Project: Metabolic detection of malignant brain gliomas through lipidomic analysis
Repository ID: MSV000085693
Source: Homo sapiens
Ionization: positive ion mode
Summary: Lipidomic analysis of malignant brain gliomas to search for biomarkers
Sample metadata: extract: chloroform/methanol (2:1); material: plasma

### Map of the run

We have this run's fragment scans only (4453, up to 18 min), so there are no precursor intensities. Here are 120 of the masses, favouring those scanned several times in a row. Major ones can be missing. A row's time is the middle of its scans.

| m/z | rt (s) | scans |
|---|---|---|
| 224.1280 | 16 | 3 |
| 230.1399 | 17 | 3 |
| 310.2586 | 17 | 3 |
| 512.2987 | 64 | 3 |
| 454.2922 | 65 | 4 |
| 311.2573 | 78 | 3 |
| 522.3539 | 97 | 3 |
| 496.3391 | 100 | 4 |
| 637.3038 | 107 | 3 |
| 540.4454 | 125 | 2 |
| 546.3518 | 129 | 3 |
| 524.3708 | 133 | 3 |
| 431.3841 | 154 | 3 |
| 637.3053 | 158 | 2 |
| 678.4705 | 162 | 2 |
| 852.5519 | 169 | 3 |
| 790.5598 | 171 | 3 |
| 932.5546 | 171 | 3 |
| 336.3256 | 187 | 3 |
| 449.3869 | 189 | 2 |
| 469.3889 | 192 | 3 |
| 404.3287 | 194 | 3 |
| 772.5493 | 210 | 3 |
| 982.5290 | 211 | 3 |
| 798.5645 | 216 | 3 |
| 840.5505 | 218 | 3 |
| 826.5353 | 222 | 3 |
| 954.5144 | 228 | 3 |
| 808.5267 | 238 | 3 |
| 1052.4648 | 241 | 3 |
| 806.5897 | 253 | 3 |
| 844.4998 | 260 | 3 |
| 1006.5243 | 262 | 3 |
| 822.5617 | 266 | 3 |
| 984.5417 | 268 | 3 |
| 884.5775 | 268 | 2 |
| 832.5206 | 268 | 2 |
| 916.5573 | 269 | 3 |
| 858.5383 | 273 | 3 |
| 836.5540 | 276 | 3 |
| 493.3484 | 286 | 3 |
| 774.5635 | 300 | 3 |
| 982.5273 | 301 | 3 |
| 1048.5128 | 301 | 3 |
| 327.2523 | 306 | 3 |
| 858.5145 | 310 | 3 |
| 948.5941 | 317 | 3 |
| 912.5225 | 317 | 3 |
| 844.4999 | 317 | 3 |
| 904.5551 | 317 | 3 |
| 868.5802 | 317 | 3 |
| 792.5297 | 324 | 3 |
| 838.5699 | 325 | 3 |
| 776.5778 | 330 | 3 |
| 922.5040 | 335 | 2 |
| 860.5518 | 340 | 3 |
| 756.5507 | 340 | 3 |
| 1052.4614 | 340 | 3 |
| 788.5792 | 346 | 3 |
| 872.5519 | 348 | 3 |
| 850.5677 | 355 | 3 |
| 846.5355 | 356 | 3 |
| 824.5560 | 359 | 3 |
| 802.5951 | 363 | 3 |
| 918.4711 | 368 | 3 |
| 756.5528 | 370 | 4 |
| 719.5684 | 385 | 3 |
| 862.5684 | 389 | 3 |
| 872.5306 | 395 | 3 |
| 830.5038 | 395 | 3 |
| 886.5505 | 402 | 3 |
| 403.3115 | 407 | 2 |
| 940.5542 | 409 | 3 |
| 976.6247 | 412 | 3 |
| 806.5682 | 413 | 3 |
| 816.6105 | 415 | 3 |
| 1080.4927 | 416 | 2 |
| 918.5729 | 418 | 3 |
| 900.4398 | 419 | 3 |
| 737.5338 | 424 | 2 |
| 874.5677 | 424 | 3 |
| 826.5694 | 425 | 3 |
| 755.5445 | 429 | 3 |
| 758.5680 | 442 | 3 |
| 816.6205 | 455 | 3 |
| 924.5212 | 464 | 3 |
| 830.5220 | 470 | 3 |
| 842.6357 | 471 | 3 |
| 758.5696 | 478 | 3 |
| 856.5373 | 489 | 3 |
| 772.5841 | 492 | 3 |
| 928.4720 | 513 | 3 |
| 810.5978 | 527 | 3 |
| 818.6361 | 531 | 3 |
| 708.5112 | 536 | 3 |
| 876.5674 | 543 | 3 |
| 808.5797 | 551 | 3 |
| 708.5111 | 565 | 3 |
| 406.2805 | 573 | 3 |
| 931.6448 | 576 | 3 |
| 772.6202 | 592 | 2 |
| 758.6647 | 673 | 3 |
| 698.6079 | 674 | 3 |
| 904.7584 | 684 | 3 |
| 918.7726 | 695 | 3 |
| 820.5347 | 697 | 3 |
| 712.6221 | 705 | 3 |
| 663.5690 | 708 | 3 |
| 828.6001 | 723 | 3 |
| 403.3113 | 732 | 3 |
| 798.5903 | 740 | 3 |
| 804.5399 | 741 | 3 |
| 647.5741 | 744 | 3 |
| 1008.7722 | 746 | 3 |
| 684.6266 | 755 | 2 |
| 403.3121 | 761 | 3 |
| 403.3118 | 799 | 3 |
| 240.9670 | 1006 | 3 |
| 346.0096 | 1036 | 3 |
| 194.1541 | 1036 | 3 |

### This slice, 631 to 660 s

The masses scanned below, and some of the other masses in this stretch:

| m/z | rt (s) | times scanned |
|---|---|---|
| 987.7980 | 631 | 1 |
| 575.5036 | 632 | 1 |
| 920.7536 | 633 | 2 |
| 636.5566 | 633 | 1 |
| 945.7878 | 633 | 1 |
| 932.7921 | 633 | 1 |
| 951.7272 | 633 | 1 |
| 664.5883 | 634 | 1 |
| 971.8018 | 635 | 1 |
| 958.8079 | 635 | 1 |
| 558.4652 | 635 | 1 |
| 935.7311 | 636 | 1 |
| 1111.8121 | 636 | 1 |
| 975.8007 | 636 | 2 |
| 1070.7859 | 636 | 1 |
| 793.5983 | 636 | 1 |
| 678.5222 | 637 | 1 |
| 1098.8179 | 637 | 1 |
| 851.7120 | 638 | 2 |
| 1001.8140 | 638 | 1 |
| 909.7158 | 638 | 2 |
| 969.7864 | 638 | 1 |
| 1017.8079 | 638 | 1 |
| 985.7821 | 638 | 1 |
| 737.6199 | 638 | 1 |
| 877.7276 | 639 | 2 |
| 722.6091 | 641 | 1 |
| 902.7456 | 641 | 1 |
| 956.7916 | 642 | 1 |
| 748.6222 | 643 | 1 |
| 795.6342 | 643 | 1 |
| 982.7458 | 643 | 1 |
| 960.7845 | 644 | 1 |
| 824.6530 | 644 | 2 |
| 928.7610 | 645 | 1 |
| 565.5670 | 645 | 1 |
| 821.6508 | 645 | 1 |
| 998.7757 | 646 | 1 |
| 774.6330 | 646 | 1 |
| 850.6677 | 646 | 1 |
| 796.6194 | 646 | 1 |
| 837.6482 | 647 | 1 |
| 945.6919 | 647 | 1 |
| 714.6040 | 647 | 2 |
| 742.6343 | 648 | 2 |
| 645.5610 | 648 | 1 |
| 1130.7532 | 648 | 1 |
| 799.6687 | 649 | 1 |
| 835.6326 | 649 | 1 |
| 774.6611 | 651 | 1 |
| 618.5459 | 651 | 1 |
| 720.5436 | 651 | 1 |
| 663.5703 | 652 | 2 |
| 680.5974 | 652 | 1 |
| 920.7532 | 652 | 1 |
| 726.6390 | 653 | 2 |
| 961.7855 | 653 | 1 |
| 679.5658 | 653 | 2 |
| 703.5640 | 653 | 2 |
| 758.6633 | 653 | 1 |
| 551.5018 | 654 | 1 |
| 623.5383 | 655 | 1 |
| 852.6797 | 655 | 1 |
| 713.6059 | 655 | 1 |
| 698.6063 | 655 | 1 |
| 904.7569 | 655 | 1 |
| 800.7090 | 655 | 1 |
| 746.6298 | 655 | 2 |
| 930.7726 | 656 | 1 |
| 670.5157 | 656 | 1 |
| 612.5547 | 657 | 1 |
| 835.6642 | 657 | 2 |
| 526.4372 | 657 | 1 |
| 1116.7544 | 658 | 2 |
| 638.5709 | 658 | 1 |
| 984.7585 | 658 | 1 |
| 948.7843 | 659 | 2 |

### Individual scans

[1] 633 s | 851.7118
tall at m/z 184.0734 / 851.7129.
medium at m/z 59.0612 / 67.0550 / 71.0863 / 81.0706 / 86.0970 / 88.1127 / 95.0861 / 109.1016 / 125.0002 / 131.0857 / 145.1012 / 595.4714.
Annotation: Low-mass fragments fit 145.1012 C11H13+, 131.0857 C10H11+, 109.1016 C8H13+, 95.0861 C7H11+, 88.1127 C5H14N+, 86.0970 C5H12N+, 81.0706 C6H9+, 71.0863 C5H11+, 67.0550 C5H7+, 59.0612 C2H7N2+.

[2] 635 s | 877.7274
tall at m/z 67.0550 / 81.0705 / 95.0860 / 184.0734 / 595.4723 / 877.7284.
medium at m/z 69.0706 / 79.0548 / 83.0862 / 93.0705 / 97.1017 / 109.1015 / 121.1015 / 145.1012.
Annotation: Low-mass fragments fit 145.1012 C11H13+, 121.1015 C9H13+, 109.1015 C8H13+, 97.1017 C7H13+, 95.0860 C7H11+, 93.0705 C7H9+, 83.0862 C6H11+, 81.0705 C6H9+, 79.0548 C6H7+, 69.0706 C5H9+, 67.0550 C5H7+.

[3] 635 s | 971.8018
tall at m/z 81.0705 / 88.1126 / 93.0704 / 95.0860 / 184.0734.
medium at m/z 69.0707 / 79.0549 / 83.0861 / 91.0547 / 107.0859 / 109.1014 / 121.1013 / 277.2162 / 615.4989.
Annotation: Low-mass fragments fit 121.1013 C9H13+, 109.1014 C8H13+, 107.0859 C8H11+, 95.0860 C7H11+, 93.0704 C7H9+, 91.0547 C7H7+, 88.1126 C5H14N+, 83.0861 C6H11+, 81.0705 C6H9+, 79.0549 C6H7+, 69.0707 C5H9+. Commonly read as 91.0547 (benzyl or tropylium), though other structures fit.

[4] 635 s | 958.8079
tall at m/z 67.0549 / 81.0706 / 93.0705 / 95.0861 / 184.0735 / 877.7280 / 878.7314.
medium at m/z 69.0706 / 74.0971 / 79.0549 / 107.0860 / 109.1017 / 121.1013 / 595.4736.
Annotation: Low-mass fragments fit 121.1013 C9H13+, 109.1017 C8H13+, 107.0860 C8H11+, 95.0861 C7H11+, 93.0705 C7H9+, 81.0706 C6H9+, 79.0549 C6H7+, 74.0971 C4H12N+, 69.0706 C5H9+, 67.0549 C5H7+.

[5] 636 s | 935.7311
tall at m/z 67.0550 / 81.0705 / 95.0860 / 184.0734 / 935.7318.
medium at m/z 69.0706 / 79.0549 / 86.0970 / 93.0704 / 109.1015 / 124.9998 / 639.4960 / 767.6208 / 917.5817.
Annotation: Low-mass fragments fit 109.1015 C8H13+, 95.0860 C7H11+, 93.0704 C7H9+, 86.0970 C5H12N+, 81.0705 C6H9+, 79.0549 C6H7+, 69.0706 C5H9+, 67.0550 C5H7+.

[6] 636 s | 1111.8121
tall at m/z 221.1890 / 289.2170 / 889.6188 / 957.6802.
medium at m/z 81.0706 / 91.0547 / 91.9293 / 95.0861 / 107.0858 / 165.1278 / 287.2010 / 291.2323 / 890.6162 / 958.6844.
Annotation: Low-mass fragments fit 107.0858 C8H11+, 95.0861 C7H11+, 91.0547 C7H7+, 81.0706 C6H9+. Commonly read as 91.0547 (benzyl or tropylium), though other structures fit.

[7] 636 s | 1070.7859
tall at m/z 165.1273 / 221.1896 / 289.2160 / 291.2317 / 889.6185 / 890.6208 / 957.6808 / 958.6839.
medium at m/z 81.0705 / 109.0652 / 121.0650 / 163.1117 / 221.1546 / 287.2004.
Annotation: Low-mass fragments fit 81.0705 C6H9+.

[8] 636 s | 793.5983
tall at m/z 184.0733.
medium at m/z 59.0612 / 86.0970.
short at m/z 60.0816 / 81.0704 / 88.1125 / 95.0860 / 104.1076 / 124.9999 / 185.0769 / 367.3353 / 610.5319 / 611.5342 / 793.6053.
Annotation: Low-mass fragments fit 86.0970 C5H12N+, 59.0612 C2H7N2+.

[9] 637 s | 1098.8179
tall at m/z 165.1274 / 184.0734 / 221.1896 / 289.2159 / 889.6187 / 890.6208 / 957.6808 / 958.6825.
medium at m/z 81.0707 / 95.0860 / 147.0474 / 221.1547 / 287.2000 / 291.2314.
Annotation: Low-mass fragments fit 95.0860 C7H11+, 81.0707 C6H9+.

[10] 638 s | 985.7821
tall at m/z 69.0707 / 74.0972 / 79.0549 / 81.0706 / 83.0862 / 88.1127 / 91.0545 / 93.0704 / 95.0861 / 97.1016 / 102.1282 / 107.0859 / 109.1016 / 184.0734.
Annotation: Low-mass fragments fit 109.1016 C8H13+, 107.0859 C8H11+, 102.1282 C6H16N+, 97.1016 C7H13+, 95.0861 C7H11+, 93.0704 C7H9+, 91.0545 C7H7+, 88.1127 C5H14N+, 83.0862 C6H11+, 81.0706 C6H9+, 79.0549 C6H7+, 74.0972 C4H12N+, 69.0707 C5H9+. Commonly read as 91.0545 (benzyl or tropylium), though other structures fit.

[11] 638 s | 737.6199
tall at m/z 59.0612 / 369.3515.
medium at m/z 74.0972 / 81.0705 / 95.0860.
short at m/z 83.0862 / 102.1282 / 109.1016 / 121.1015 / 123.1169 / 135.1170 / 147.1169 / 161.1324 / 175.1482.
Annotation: Low-mass fragments fit 161.1324 C12H17+, 147.1169 C11H15+, 135.1170 C10H15+, 109.1016 C8H13+, 95.0860 C7H11+, 81.0705 C6H9+, 74.0972 C4H12N+, 59.0612 C2H7N2+.

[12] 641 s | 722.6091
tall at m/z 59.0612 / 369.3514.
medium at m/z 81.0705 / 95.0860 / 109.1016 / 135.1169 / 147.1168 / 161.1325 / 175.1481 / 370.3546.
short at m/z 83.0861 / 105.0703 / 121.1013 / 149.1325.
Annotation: Likely the lipid CE 20:4;O2 (C47H76O4, [M+NH4]+). Confidence 0.88.
Peak formulas, by exact mass: 81.0705 C6H9+; 83.0861 C6H11+; 95.0860 C7H11+; 105.0703 C8H9+; 109.1016 C8H13+; 121.1013 C9H13+; 135.1169 C10H15+; 147.1168 C11H15+; 149.1325 C11H17+; 161.1325 C12H17+; 175.1481 C13H19+; 369.3514 C27H45+

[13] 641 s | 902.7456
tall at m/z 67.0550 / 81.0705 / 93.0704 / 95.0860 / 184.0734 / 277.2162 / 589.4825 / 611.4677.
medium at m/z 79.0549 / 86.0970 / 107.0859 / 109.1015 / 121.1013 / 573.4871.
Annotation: Low-mass fragments fit 121.1013 C9H13+, 109.1015 C8H13+, 107.0859 C8H11+, 95.0860 C7H11+, 93.0704 C7H9+, 86.0970 C5H12N+, 81.0705 C6H9+, 79.0549 C6H7+, 67.0550 C5H7+.

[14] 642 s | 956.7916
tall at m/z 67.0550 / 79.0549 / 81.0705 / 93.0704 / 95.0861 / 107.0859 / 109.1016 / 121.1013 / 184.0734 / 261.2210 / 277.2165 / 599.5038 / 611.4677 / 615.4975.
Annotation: Low-mass fragments fit 121.1013 C9H13+, 109.1016 C8H13+, 107.0859 C8H11+, 95.0861 C7H11+, 93.0704 C7H9+, 81.0705 C6H9+, 79.0549 C6H7+, 67.0550 C5H7+.

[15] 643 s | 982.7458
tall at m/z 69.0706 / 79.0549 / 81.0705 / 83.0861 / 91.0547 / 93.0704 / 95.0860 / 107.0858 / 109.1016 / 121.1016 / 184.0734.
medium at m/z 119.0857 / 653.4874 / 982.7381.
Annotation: Low-mass fragments fit 121.1016 C9H13+, 119.0857 C9H11+, 109.1016 C8H13+, 107.0858 C8H11+, 95.0860 C7H11+, 93.0704 C7H9+, 91.0547 C7H7+, 83.0861 C6H11+, 81.0705 C6H9+, 79.0549 C6H7+, 69.0706 C5H9+. Commonly read as 91.0547 (benzyl or tropylium), though other structures fit.

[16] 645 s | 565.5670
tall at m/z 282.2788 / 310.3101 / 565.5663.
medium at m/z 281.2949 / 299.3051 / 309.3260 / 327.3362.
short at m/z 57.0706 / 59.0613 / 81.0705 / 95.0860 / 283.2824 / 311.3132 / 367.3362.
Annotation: Likely N-[2-(hexadecanoylamino)ethyl]octadecanamide, CCCCCCCCCCCCCCCCCC(=O)NCCNC(=O)CCCCCCCCCCCCCCC or a close isomer (C36H72N2O2, [M+H]+). Confidence 0.73.
Peak formulas, by exact mass: 81.0705 C6H9+; 95.0860 C7H11+; 281.2949 C18H37N2+; 282.2788 C18H36NO+; 299.3051 C18H39N2O+; 309.3260 C20H41N2+; 310.3101 C20H40NO+; 327.3362 C20H43N2O+; 565.5663 C36H73N2O2+ precursor

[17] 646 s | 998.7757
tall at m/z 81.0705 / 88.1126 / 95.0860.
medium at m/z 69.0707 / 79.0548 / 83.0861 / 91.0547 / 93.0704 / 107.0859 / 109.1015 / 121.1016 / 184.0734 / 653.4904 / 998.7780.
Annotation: Low-mass fragments fit 121.1016 C9H13+, 109.1015 C8H13+, 107.0859 C8H11+, 95.0860 C7H11+, 93.0704 C7H9+, 91.0547 C7H7+, 88.1126 C5H14N+, 83.0861 C6H11+, 81.0705 C6H9+, 79.0548 C6H7+, 69.0707 C5H9+. Commonly read as 91.0547 (benzyl or tropylium), though other structures fit.

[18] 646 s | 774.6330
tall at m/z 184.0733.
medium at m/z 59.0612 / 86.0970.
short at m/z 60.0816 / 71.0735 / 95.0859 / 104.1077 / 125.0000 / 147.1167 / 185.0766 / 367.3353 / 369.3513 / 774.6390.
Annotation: ether phosphatidylcholine; PC O-36:1; C44H88NO7P; [M+H]+. Sum composition; the individual chains are not resolved.
Peak formulas, by exact mass: 86.0970 C5H12N+; 125.0000 C2H6O4P+; 774.6390 C44H89NO7P+ precursor

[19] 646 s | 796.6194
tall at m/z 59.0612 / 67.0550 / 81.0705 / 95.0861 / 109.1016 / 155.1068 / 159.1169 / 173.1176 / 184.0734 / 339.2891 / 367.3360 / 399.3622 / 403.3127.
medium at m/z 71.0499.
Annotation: Comes out with scan 18, and the two masses fit one molecule, C44H88NO7P, as [M+H]+ there and [M+Na]+ here. Tentatively the lipid PC O-36:1 (C44H88NO7P, [M+Na]+). This scan alone may not settle the call. Confidence 0.60.
Peak formulas, by exact mass: 67.0550 C5H7+; 71.0499 C4H7O+; 81.0705 C6H9+; 95.0861 C7H11+; 109.1016 C8H13+; 155.1068 C9H15O2+; 159.1169 C12H15+; 173.1176 C9H17O3+

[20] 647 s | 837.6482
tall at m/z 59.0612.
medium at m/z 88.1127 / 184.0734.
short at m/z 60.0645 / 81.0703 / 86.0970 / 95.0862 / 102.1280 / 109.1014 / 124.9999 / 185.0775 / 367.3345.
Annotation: Low-mass fragments fit 88.1127 C5H14N+, 59.0612 C2H7N2+.

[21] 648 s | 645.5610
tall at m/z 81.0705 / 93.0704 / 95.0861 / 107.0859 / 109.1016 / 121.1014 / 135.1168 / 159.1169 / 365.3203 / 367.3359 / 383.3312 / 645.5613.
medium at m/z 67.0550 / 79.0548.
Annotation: Tentatively the lipid CE 18:4 (C45H72O2, [M+H]+). Confidence 0.59.
Peak formulas, by exact mass: 67.0550 C5H7+; 79.0548 C6H7+; 81.0705 C6H9+; 93.0704 C7H9+; 95.0861 C7H11+; 107.0859 C8H11+; 109.1016 C8H13+; 121.1014 C9H13+; 135.1168 C10H15+; 159.1169 C12H15+; 365.3203 C27H41+; 367.3359 C27H43+; 383.3312 C27H43O+; 645.5613 C45H73O2+ precursor

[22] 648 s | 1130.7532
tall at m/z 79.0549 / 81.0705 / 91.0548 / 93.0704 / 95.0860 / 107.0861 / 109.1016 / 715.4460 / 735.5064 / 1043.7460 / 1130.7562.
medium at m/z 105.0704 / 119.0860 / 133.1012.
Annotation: Low-mass fragments fit 133.1012 C10H13+, 119.0860 C9H11+, 109.1016 C8H13+, 107.0861 C8H11+, 105.0704 C8H9+, 95.0860 C7H11+, 93.0704 C7H9+, 91.0548 C7H7+, 81.0705 C6H9+, 79.0549 C6H7+. Commonly read as 91.0548 (benzyl or tropylium), though other structures fit.

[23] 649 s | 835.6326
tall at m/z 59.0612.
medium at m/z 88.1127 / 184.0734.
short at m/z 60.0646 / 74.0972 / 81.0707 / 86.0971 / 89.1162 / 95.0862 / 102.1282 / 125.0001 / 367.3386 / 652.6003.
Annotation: Low-mass fragments fit 88.1127 C5H14N+, 59.0612 C2H7N2+.

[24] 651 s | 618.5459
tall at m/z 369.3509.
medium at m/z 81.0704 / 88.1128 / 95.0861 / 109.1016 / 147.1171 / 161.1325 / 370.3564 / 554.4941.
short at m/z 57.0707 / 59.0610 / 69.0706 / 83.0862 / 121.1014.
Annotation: Best ion formula, uncertain: C39H72NO4+. Confidence 0.78.
Peak formulas, by exact mass: 57.0707 C4H9+; 69.0706 C5H9+; 81.0704 C6H9+; 83.0862 C6H11+; 95.0861 C7H11+; 109.1016 C8H13+; 121.1014 C9H13+; 147.1171 C11H15+; 161.1325 C12H17+; 369.3509 C27H45+; 554.4941 C37H64NO2+

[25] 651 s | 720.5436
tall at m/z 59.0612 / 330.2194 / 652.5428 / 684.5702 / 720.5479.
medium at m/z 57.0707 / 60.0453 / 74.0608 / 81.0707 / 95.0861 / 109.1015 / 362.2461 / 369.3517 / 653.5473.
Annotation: Precursor loses HCl to 684.5702. Low-mass fragments fit 109.1015 C8H13+, 95.0861 C7H11+, 81.0707 C6H9+, 74.0608 C3H8NO+, 60.0453 C2H6NO+, 59.0612 C2H7N2+, 57.0707 C4H9+.

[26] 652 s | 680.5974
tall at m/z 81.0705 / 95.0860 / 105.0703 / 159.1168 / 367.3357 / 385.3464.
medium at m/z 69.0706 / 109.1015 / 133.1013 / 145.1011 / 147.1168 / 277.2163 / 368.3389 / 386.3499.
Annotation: Tentatively the lipid CE 18:3;O (C45H74O3, [M+NH4]+). Confidence 0.56.
Peak formulas, by exact mass: 69.0706 C5H9+; 81.0705 C6H9+; 95.0860 C7H11+; 105.0703 C8H9+; 109.1015 C8H13+; 133.1013 C10H13+; 145.1011 C11H13+; 147.1168 C11H15+; 159.1168 C12H15+; 277.2163 C18H29O2+; 367.3357 C27H43+; 385.3464 C27H45O+

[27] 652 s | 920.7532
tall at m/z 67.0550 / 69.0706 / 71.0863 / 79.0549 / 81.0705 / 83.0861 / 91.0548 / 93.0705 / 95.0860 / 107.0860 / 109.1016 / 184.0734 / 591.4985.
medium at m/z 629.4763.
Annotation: Low-mass fragments fit 109.1016 C8H13+, 107.0860 C8H11+, 95.0860 C7H11+, 93.0705 C7H9+, 91.0548 C7H7+, 83.0861 C6H11+, 81.0705 C6H9+, 79.0549 C6H7+, 71.0863 C5H11+, 69.0706 C5H9+, 67.0550 C5H7+. Commonly read as 91.0548 (benzyl or tropylium), though other structures fit.

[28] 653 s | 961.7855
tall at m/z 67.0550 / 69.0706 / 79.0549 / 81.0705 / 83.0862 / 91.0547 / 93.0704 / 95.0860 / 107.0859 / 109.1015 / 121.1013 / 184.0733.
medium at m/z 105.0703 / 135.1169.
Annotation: Low-mass fragments fit 135.1169 C10H15+, 121.1013 C9H13+, 109.1015 C8H13+, 107.0859 C8H11+, 105.0703 C8H9+, 95.0860 C7H11+, 93.0704 C7H9+, 91.0547 C7H7+, 83.0862 C6H11+, 81.0705 C6H9+, 79.0549 C6H7+, 69.0706 C5H9+, 67.0550 C5H7+. Commonly read as 91.0547 (benzyl or tropylium), though other structures fit.

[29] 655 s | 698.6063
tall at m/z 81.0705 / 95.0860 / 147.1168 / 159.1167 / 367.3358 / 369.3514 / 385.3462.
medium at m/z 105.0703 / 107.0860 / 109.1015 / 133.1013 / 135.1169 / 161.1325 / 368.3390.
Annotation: Likely the lipid CE 18:2;O2 (C45H76O4, [M+NH4]+). Confidence 0.80.
Peak formulas, by exact mass: 81.0705 C6H9+; 95.0860 C7H11+; 105.0703 C8H9+; 107.0860 C8H11+; 109.1015 C8H13+; 133.1013 C10H13+; 135.1169 C10H15+; 147.1168 C11H15+; 159.1167 C12H15+; 161.1325 C12H17+; 367.3358 C27H43+; 369.3514 C27H45+; 385.3462 C27H45O+

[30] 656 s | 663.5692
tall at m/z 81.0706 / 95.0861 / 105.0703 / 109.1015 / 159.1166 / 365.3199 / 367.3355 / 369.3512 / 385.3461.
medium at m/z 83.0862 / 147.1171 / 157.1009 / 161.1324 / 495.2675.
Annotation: Elutes with scan 26, and the two masses fit one molecule, C45H74O3, as [M+NH4]+ there and [M+H]+ here. The ion is then C45H75O3+.
Peak formulas, by exact mass: 81.0706 C6H9+; 83.0862 C6H11+; 95.0861 C7H11+; 105.0703 C8H9+; 109.1015 C8H13+; 147.1171 C11H15+; 157.1009 C12H13+; 159.1166 C12H15+; 161.1324 C12H17+; 365.3199 C27H41+; 367.3355 C27H43+; 369.3512 C27H45+; 385.3461 C27H45O+

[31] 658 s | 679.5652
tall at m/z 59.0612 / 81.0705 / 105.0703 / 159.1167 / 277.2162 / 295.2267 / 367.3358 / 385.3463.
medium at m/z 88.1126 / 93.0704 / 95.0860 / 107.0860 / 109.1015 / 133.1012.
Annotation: Best ion formula, uncertain: C45H75O4+. Confidence 0.74.
Peak formulas, by exact mass: 81.0705 C6H9+; 93.0704 C7H9+; 95.0860 C7H11+; 105.0703 C8H9+; 107.0860 C8H11+; 109.1015 C8H13+; 133.1012 C10H13+; 159.1167 C12H15+; 277.2162 C18H29O2+; 295.2267 C18H31O3+; 367.3358 C27H43+; 385.3463 C27H45O+

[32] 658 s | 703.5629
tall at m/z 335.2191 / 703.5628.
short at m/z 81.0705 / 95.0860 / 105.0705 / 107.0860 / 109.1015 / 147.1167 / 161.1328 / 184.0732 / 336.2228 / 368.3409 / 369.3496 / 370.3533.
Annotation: Appears at about the same time as scan 29, and together they fit one molecule, C45H76O4, as [M+NH4]+ there and [M+Na]+ here. The ion is then C45H76NaO4+.
Peak formulas, by exact mass: 81.0705 C6H9+; 95.0860 C7H11+; 105.0705 C8H9+; 107.0860 C8H11+; 109.1015 C8H13+; 147.1167 C11H15+; 161.1328 C12H17+; 335.2191 C18H32NaO4+; 703.5628 C45H76NaO4+ precursor

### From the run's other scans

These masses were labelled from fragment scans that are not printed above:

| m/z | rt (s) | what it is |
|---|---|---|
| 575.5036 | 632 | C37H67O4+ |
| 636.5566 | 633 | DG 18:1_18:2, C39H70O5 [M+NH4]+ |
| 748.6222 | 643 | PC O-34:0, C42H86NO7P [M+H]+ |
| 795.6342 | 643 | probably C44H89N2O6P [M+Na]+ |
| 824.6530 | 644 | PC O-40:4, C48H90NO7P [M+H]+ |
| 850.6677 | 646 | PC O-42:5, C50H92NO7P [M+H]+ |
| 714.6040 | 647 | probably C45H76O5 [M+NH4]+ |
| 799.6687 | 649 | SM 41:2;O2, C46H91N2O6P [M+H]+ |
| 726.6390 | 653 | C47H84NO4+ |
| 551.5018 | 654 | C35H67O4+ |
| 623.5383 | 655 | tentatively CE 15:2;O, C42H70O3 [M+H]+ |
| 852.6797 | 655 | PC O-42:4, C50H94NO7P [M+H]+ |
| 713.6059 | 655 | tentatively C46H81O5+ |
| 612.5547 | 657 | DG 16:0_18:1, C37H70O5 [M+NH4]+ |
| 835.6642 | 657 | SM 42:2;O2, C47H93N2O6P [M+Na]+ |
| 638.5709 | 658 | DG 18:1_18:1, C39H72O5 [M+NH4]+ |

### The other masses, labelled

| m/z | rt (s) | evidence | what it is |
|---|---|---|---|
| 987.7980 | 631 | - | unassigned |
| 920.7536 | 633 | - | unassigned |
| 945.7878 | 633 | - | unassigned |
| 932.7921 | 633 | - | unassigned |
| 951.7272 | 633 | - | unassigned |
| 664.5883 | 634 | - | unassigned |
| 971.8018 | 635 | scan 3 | unassigned |
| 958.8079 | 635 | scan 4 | unassigned |
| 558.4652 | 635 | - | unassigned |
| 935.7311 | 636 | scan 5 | unassigned |
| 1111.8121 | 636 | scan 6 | unassigned |
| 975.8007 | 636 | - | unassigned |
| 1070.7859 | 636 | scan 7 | unassigned |
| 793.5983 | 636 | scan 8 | unassigned |
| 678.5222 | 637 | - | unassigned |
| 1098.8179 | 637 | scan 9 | unassigned |
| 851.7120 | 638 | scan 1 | unassigned |
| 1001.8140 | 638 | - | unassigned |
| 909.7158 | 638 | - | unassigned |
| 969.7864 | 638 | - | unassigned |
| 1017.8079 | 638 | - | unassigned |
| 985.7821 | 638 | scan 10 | unassigned |
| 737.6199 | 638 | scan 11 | unassigned |
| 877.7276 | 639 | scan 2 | unassigned |
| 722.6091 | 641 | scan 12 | likely CE 20:4;O2, C47H76O4 [M+NH4]+ |
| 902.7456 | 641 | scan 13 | unassigned |
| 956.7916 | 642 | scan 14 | unassigned |
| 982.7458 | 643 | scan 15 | unassigned |
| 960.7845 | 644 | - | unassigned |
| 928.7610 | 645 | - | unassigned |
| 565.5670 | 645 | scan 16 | likely N-[2-(hexadecanoylamino)ethyl]octadecanamide or an isomer, C36H72N2O2 [M+H]+, usually a lab contaminant |
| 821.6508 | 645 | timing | probably [M+Na]+ of the molecule that gives 799.6687 (SM 41:2;O2) |
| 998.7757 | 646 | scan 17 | unassigned |
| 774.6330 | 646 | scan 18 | PC O-36:1, C44H88NO7P [M+H]+ |
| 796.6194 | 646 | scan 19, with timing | probably [M+Na]+ of the molecule that gives 774.6330 (PC O-36:1) |
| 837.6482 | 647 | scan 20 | unassigned |
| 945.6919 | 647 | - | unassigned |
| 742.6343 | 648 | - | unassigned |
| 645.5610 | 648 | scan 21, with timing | tentatively CE 18:4, C45H72O2 [M+H]+, though it may just be [M+H-H2O]+ of the molecule that gives 680.5974 (tentatively CE 18:3;O) |
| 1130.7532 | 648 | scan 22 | unassigned |
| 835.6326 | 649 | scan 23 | unassigned |
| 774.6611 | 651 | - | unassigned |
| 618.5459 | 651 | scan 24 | tentatively C39H72NO4+ |
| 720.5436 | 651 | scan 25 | unassigned |
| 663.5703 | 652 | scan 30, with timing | probably [M+H]+ of the molecule that gives 680.5974 (tentatively CE 18:3;O) |
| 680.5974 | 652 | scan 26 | tentatively CE 18:3;O, C45H74O3 [M+NH4]+ |
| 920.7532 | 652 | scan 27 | unassigned |
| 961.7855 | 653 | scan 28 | unassigned |
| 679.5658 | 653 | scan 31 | tentatively C45H75O4+ |
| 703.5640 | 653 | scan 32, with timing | probably [M+Na]+ of the molecule that gives 698.6063 (likely CE 18:2;O2) |
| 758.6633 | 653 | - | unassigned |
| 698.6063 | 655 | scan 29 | likely CE 18:2;O2, C45H76O4 [M+NH4]+ |
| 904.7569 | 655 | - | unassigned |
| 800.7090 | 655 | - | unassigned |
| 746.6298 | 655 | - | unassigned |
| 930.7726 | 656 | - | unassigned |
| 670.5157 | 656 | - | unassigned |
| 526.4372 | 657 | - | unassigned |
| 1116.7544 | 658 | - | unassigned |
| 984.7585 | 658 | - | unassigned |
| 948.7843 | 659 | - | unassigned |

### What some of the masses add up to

- At 646 s, 2 masses probably come from one molecule, PC O-36:1 (C44H88NO7P): 774.6330 [M+H]+ and 796.6194 [M+Na]+.
- At 649 s, 2 masses probably come from one molecule, SM 41:2;O2 (C46H91N2O6P): 799.6687 [M+H]+ and 821.6508 [M+Na]+.
- At 652 s, 2 masses probably come from one molecule, tentatively CE 18:3;O (C45H74O3): 680.5974 [M+NH4]+ and 663.5703 [M+H]+.
- At 655 s, 2 masses probably come from one molecule, likely CE 18:2;O2 (C45H76O4): 698.6063 [M+NH4]+ and 703.5640 [M+Na]+.